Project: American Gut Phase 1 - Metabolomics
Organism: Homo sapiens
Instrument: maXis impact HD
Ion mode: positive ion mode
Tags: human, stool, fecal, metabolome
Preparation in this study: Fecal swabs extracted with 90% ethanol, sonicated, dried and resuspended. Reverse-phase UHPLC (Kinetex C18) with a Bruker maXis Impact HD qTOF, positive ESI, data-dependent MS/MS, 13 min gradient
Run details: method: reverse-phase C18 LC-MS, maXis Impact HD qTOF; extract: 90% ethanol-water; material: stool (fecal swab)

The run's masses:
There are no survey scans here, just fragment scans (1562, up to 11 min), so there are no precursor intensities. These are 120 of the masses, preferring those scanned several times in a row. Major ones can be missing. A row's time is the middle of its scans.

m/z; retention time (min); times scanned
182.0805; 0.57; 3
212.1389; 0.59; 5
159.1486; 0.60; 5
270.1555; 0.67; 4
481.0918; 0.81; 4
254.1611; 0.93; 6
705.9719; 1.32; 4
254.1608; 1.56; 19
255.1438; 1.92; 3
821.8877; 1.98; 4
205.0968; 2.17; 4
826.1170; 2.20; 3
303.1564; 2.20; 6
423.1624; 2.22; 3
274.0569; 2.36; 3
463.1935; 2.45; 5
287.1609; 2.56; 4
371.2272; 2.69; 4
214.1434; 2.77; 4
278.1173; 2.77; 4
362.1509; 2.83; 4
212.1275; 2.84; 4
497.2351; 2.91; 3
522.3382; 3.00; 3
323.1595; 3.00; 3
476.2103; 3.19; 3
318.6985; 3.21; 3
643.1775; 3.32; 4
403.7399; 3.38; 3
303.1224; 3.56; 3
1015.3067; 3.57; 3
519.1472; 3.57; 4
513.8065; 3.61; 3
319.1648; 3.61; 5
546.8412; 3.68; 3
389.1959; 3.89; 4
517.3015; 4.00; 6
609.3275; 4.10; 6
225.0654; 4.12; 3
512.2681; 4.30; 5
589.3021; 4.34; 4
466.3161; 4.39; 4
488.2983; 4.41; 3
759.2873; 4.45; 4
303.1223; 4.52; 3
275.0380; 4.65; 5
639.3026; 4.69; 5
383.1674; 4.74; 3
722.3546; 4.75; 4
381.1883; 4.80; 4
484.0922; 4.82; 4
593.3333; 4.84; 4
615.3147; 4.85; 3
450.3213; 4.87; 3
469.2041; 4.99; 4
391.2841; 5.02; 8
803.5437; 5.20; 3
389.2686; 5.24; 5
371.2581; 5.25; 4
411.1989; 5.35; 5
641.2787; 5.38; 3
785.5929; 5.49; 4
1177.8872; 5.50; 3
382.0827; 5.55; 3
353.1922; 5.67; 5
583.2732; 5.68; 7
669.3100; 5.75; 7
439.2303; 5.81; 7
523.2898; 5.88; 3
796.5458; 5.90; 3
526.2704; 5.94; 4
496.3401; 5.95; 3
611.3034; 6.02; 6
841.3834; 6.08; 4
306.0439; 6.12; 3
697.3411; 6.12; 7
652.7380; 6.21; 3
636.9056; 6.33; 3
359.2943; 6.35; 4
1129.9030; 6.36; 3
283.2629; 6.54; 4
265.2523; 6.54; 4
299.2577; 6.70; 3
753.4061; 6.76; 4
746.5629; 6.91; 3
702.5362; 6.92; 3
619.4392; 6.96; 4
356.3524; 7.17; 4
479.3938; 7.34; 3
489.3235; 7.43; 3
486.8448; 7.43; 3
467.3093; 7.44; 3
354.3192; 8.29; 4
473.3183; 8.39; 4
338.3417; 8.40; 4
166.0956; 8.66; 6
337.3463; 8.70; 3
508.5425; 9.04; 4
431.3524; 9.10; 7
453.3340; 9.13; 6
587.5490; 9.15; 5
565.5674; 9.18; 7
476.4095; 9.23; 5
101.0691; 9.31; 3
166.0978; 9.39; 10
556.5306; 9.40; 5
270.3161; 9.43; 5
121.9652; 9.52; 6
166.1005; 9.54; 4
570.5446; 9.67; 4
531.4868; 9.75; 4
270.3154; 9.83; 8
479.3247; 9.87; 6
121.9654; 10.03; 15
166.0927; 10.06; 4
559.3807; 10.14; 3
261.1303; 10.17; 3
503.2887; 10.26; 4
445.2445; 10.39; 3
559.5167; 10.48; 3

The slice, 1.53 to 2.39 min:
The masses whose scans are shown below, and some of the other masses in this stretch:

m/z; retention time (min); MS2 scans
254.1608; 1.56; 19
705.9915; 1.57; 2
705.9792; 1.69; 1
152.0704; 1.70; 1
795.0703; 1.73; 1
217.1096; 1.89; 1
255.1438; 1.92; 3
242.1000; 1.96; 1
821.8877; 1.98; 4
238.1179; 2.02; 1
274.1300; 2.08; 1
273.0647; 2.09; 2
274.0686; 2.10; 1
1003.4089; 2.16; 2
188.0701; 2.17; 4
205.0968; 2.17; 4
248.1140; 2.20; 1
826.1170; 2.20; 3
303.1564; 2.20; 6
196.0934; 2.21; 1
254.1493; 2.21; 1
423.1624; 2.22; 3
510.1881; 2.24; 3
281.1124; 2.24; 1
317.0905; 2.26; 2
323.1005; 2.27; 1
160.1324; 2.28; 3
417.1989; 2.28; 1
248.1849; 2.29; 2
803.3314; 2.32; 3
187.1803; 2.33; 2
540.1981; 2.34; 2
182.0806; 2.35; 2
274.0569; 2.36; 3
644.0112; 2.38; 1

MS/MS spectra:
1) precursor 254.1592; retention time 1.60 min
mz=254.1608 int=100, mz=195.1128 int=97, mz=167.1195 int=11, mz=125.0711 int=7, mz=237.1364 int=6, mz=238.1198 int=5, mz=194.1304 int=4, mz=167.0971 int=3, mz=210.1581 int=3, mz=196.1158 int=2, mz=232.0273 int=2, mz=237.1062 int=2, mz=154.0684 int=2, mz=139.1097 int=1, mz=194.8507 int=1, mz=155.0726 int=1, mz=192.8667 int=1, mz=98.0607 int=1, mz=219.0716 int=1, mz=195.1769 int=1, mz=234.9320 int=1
Tentative composition C11H20N5O2+. A better scan would help confirm this.
Possible structures for C11H19N5O2 [M+H]+ (probability): Verpacamide A, NC(N)=NCCCC1NC(=O)C2CCCN2C1=O, p=0.35; something else, p=0.65
Assigned peaks: 125.0711 = C6H9N2O+ (loss of C5H11N3O); 195.1128 = C10H15N2O2+ (loss of CH5N3); 254.1608 = C11H20N5O2+ (precursor)

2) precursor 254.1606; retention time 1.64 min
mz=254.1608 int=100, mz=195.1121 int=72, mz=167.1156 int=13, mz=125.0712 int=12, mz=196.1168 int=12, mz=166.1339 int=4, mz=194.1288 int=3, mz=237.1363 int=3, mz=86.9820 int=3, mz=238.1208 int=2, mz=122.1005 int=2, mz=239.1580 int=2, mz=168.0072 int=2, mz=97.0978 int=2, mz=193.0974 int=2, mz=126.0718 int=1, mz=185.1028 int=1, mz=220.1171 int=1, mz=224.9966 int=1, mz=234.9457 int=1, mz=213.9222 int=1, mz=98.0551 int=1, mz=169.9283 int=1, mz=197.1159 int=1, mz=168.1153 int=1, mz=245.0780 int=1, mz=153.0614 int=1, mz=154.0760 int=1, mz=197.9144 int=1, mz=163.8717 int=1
Tentatively Verpacamide A, NC(N)=NCCCC1NC(=O)C2CCCN2C1=O or a related isomer (C11H19N5O2, [M+H]+). Likely class: Carboxylic acids and derivatives. A better scan would help confirm this.
Assigned peaks: 125.0712 = C6H9N2O+ (loss of C5H11N3O); 166.1339 = C9H16N3+ (loss of C2H4N2O2); 167.1156 = C7H13N5+•; 194.1288 = C10H16N3O+ (loss of CH4N2O); 195.1121 = C10H15N2O2+ (loss of CH5N3); 254.1608 = C11H20N5O2+ (precursor)

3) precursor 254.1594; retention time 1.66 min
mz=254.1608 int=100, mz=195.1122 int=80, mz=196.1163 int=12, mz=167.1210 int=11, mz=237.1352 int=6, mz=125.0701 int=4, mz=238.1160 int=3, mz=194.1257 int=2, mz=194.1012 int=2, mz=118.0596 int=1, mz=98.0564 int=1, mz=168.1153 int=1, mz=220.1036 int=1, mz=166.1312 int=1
Tentatively Verpacamide A, NC(N)=NCCCC1NC(=O)C2CCCN2C1=O or a related isomer (C11H19N5O2, [M+H]+). A better scan would help confirm this.
Assigned peaks: 125.0701 = C6H9N2O+ (loss of C5H11N3O); 195.1122 = C10H15N2O2+ (loss of CH5N3); 254.1608 = C11H20N5O2+ (precursor)

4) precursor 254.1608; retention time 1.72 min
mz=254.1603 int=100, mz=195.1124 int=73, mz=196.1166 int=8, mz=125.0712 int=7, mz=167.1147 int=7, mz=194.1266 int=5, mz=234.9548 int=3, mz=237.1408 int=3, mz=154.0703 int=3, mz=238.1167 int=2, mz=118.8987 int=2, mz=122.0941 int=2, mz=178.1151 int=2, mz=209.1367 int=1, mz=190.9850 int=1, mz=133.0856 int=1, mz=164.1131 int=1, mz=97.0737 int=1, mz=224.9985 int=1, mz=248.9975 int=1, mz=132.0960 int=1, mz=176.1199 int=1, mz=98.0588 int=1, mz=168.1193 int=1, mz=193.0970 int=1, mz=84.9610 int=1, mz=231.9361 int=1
Tentatively Verpacamide A, NC(N)=NCCCC1NC(=O)C2CCCN2C1=O or a related isomer (C11H19N5O2, [M+H]+). A better scan would help confirm this.
Assigned peaks: 125.0712 = C6H9N2O+ (loss of C5H11N3O); 195.1124 = C10H15N2O2+ (loss of CH5N3); 254.1603 = C11H20N5O2+ (precursor)

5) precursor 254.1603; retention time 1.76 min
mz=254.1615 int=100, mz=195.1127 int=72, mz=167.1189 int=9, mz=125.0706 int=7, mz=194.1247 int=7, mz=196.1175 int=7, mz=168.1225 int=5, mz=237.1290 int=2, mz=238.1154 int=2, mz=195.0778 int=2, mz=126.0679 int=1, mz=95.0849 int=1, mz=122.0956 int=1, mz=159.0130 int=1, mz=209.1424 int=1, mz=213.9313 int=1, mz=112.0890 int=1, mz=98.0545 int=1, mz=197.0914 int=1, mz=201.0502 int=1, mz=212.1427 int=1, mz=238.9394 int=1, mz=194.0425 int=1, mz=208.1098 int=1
Tentatively Verpacamide A, NC(N)=NCCCC1NC(=O)C2CCCN2C1=O or a related isomer (C11H19N5O2, [M+H]+). A better scan would help confirm this.
Assigned peaks: 125.0706 = C6H9N2O+ (loss of C5H11N3O); 195.1127 = C10H15N2O2+ (loss of CH5N3); 254.1615 = C11H20N5O2+ (precursor)

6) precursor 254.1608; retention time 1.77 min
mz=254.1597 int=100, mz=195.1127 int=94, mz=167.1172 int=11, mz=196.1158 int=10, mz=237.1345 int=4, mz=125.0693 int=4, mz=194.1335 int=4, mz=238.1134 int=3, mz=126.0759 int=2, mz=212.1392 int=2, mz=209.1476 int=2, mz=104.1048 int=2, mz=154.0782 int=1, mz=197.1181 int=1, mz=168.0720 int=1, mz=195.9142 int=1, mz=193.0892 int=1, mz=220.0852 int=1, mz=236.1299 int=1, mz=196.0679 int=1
Tentatively Verpacamide A, NC(N)=NCCCC1NC(=O)C2CCCN2C1=O or a related isomer (C11H19N5O2, [M+H]+). Likely class: Carboxylic acids and derivatives.
Assigned peaks: 167.1172 = C9H15N2O+ (loss of C2H5N3O); 195.1127 = C10H15N2O2+ (loss of CH5N3); 237.1345 = C11H17N4O2+ (loss of NH3); 254.1597 = C11H20N5O2+ (precursor)

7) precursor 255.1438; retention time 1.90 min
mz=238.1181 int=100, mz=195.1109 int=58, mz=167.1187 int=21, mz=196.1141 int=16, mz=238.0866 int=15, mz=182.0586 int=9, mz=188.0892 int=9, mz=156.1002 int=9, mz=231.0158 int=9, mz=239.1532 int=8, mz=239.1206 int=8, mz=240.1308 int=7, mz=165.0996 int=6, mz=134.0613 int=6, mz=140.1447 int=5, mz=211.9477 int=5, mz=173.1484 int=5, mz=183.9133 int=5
Tentative composition C11H19N4O3+. A better scan would help confirm this.

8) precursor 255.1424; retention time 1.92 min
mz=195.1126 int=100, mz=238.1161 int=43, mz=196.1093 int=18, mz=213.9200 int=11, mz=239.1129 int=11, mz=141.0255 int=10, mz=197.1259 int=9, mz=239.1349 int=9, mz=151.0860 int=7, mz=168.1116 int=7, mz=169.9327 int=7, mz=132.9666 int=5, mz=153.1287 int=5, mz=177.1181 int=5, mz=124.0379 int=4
Mass differences fit NH3 to 238.1161. Low-mass fragments fit 168.1116 C8H14N3O+.

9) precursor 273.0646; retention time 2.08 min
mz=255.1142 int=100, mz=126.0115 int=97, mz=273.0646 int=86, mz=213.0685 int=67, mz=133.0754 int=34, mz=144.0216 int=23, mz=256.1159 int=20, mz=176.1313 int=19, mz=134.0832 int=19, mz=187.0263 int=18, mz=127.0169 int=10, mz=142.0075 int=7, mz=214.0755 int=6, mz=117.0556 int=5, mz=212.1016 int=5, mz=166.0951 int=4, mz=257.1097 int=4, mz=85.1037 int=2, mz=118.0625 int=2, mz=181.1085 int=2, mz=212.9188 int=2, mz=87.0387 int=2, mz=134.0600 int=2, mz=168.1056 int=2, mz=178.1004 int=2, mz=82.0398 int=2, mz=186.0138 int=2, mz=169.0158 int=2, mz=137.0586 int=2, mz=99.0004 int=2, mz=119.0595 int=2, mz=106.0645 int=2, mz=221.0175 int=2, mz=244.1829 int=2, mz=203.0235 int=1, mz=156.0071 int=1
Mass differences fit C5H7NO3 to 144.0216. Low-mass fragments fit 133.0754 C8H9N2+.

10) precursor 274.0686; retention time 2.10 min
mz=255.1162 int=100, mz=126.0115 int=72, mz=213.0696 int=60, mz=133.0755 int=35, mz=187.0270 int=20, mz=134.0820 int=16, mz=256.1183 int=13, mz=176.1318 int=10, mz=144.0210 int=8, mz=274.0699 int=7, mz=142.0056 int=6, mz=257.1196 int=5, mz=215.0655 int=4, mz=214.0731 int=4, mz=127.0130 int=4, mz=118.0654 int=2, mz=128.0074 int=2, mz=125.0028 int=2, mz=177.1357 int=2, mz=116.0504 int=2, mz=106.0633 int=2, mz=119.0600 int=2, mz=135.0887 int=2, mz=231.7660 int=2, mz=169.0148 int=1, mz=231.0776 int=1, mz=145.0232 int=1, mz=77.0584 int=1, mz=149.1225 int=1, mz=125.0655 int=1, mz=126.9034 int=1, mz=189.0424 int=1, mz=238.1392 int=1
Tentative composition C12H13NNaO5+. This ion alone may not settle the call. Some main peaks are unassigned, so the spectrum may be mixed.

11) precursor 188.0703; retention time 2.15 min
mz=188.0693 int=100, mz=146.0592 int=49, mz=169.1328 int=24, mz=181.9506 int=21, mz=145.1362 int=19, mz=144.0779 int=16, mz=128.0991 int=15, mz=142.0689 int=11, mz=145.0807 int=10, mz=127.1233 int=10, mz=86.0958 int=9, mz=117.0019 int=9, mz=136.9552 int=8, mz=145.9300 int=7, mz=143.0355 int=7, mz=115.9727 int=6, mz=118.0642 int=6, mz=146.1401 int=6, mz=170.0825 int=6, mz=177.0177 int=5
The ion is C11H10NO2+.

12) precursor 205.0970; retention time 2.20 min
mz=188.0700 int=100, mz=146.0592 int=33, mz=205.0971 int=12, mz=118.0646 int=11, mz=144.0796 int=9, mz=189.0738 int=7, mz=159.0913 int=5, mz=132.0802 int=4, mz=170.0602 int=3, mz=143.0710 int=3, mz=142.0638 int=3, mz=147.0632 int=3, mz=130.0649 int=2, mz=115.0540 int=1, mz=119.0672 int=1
Tryptophan, C11H12N2O2, [M+H]+, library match (level 2). SMILES NC(Cc1c[nH]c2ccccc12)C(=O)O Could also be O=C(O)CNCc1c[nH]c2ccccc12.
Assigned peaks: 115.0540 = C9H7+ (loss of C2H6N2O2); 118.0646 = C8H8N+ (loss of C3H5NO2); 130.0649 = C9H8N+ (loss of C2H5NO2); 132.0802 = C9H10N+ (loss of C2H3NO2); 142.0638 = C10H8N+ (loss of CH5NO2); 144.0796 = C10H10N+ (loss of CH3NO2); 146.0592 = C9H8NO+ (loss of C2H5NO); 159.0913 = C10H11N2+ (loss of CH2O2); 170.0602 = C11H8NO+ (loss of H2O + NH3); 188.0700 = C11H10NO2+ (loss of NH3); 205.0971 = C11H13N2O2+ (precursor)

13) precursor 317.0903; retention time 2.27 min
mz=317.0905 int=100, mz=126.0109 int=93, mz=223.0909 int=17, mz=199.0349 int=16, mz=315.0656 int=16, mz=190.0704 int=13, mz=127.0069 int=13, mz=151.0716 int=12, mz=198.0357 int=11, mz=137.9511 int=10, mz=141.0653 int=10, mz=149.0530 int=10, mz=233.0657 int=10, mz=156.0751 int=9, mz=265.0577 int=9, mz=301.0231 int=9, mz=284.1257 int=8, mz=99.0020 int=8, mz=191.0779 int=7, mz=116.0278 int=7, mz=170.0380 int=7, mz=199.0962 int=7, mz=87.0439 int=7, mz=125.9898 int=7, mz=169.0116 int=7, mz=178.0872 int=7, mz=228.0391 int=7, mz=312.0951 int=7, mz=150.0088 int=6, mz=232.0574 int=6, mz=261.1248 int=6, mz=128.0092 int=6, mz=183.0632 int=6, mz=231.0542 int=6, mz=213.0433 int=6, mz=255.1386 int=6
Low-mass fragments fit 141.0653 C6H9N2O2+, 87.0439 C4H7O2+.

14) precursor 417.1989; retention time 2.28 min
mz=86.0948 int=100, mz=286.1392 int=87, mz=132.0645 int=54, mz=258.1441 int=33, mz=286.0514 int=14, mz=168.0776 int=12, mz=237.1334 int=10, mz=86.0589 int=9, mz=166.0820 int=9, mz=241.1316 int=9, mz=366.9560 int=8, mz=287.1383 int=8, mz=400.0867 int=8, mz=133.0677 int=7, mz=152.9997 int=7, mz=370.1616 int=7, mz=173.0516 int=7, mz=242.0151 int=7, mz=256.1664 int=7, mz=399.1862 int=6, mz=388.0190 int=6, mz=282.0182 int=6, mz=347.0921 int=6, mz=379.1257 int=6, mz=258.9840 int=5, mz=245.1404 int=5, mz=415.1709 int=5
Likely formula C17H28N4O8 ([M+H]+, ion C17H29N4O8+).
Possible structures for C17H28N4O8 [M+H]+ (probability): CCC(C)C(NC(=O)C(CC(=O)O)NC(=O)CN)C(=O)N1CC(O)CC1C(=O)O (in silico), p=0.07; CC(C)CC(NC(=O)CNC(=O)C(N)CC(=O)O)C(=O)N1CC(O)CC1C(=O)O (in silico), p=0.07; CCC(C)C(NC(=O)CNC(=O)C(N)CC(=O)O)C(=O)N1CC(O)CC1C(=O)O (in silico), p=0.04; something else, p=0.82
Assigned peaks: 86.0589 = C4H8NO+; 132.0645 = C5H10NO3+; 166.0820 = C4H12N3O4+; 168.0776 = C9H12O3+•; 237.1334 = C11H17N4O2+ (loss of C6H12O6); 241.1316 = C15H17N2O+; 258.1441 = C11H20N3O4+ (loss of C6H9NO4); 286.1392 = C12H20N3O5+ (loss of C5H9NO3); 287.1383 = C16H19N2O3+; 399.1862 = C17H27N4O7+ (loss of H2O)

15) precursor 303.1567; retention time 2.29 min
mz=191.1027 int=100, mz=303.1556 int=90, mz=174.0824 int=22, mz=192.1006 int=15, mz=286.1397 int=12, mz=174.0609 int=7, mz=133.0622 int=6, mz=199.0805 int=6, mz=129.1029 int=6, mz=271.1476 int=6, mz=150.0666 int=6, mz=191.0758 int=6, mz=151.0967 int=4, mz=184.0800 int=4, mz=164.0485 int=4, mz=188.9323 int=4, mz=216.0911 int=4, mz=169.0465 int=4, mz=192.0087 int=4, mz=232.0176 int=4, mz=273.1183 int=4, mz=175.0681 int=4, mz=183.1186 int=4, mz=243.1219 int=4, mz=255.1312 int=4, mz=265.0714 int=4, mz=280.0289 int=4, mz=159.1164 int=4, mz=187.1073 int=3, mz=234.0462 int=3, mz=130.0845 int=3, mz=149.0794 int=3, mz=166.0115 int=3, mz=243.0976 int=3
Tentative composition C16H24NaO4+.
Assigned peaks: 133.0622 = C7H10NaO+ (loss of C9H14O3); 151.0967 = C6H15O4+ (loss of C10H9Na); 169.0465 = C6H10NaO4+ (loss of C10H14); 191.1027 = C10H16NaO2+ (loss of C6H8O2); 303.1556 = C16H24NaO4+ (precursor)

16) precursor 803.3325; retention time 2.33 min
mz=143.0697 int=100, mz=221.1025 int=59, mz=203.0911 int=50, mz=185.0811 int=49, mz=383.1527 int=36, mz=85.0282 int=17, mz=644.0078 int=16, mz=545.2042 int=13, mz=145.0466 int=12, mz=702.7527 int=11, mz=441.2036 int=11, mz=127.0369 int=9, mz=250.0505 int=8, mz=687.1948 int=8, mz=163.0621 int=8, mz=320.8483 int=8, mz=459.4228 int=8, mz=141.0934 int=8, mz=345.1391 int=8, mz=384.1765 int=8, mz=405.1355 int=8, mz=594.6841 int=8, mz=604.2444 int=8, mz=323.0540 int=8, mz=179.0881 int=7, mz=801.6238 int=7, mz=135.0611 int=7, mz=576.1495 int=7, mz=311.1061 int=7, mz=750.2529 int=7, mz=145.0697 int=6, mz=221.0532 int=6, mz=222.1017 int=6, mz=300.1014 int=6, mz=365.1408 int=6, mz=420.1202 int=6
Low-mass fragments fit 143.0697 C7H11O3+, 85.0282 C4H5O2+.

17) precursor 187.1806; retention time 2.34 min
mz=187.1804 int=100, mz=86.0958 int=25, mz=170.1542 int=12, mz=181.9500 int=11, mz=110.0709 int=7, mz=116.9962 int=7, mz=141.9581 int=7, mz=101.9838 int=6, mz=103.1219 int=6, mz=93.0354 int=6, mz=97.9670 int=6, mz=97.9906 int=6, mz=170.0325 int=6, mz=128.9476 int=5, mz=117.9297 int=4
Likely formula C10H22N2O ([M+H]+, ion C10H23N2O+).

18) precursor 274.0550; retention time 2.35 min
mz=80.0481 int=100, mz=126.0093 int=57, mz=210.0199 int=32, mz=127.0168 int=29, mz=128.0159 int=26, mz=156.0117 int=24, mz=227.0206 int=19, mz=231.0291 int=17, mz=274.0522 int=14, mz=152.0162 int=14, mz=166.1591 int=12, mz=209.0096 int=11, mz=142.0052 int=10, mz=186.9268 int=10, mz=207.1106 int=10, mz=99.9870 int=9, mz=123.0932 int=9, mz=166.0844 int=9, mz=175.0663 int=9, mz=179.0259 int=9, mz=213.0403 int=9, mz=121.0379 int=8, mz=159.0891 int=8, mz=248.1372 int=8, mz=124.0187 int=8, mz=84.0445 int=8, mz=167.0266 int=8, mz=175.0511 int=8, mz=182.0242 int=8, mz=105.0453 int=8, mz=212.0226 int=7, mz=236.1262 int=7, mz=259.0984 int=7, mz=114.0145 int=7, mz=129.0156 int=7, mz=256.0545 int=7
Low-mass fragments fit 84.0445 C4H6NO+.

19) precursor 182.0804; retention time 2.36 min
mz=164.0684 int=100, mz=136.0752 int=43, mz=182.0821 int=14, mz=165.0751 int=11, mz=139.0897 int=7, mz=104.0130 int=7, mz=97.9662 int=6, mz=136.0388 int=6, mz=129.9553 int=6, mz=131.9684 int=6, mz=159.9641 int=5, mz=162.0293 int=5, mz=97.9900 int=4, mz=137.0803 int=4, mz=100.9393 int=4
The ion is C9H12NO3+. A better scan would help confirm this.

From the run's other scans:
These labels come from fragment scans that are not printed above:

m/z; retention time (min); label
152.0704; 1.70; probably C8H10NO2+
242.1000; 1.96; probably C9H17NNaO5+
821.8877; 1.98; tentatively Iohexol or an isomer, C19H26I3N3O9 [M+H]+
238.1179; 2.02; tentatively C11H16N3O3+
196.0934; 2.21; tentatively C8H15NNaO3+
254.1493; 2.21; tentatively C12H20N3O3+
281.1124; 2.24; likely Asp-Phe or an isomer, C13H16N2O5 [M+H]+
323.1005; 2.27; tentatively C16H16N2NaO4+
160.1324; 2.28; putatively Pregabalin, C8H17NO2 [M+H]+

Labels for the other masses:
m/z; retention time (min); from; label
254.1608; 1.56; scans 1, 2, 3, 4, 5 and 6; tentatively Verpacamide A or an isomer, C11H19N5O2 [M+H]+
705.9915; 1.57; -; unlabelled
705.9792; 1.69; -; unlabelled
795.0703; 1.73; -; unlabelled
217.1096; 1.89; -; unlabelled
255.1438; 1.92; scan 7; tentatively C11H19N4O3+
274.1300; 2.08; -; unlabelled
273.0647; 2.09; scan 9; unlabelled
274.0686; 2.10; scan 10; tentatively C12H13NNaO5+ (the spectrum may be mixed)
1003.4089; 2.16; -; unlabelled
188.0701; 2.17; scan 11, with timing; probably [M+H-NH3]+ of the molecule that gives 205.0968 (putatively Tryptophan or an isomer)
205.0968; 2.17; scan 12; putatively Tryptophan or an isomer, C11H12N2O2 [M+H]+
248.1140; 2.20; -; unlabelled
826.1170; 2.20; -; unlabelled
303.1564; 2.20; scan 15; tentatively C16H24NaO4+
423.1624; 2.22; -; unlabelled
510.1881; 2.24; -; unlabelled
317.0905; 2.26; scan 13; unlabelled
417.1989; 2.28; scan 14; probably C17H28N4O8 [M+H]+
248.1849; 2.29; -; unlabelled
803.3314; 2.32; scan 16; unlabelled
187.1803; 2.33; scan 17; probably C10H22N2O [M+H]+
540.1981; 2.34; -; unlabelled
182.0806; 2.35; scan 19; probably C9H12NO3+
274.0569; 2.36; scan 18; unlabelled
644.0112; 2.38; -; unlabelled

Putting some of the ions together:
- At 2.17 min, 2 masses probably come from one molecule, putatively Tryptophan or an isomer (C11H12N2O2): 205.0968 [M+H]+ and 188.0701 [M+H-NH3]+.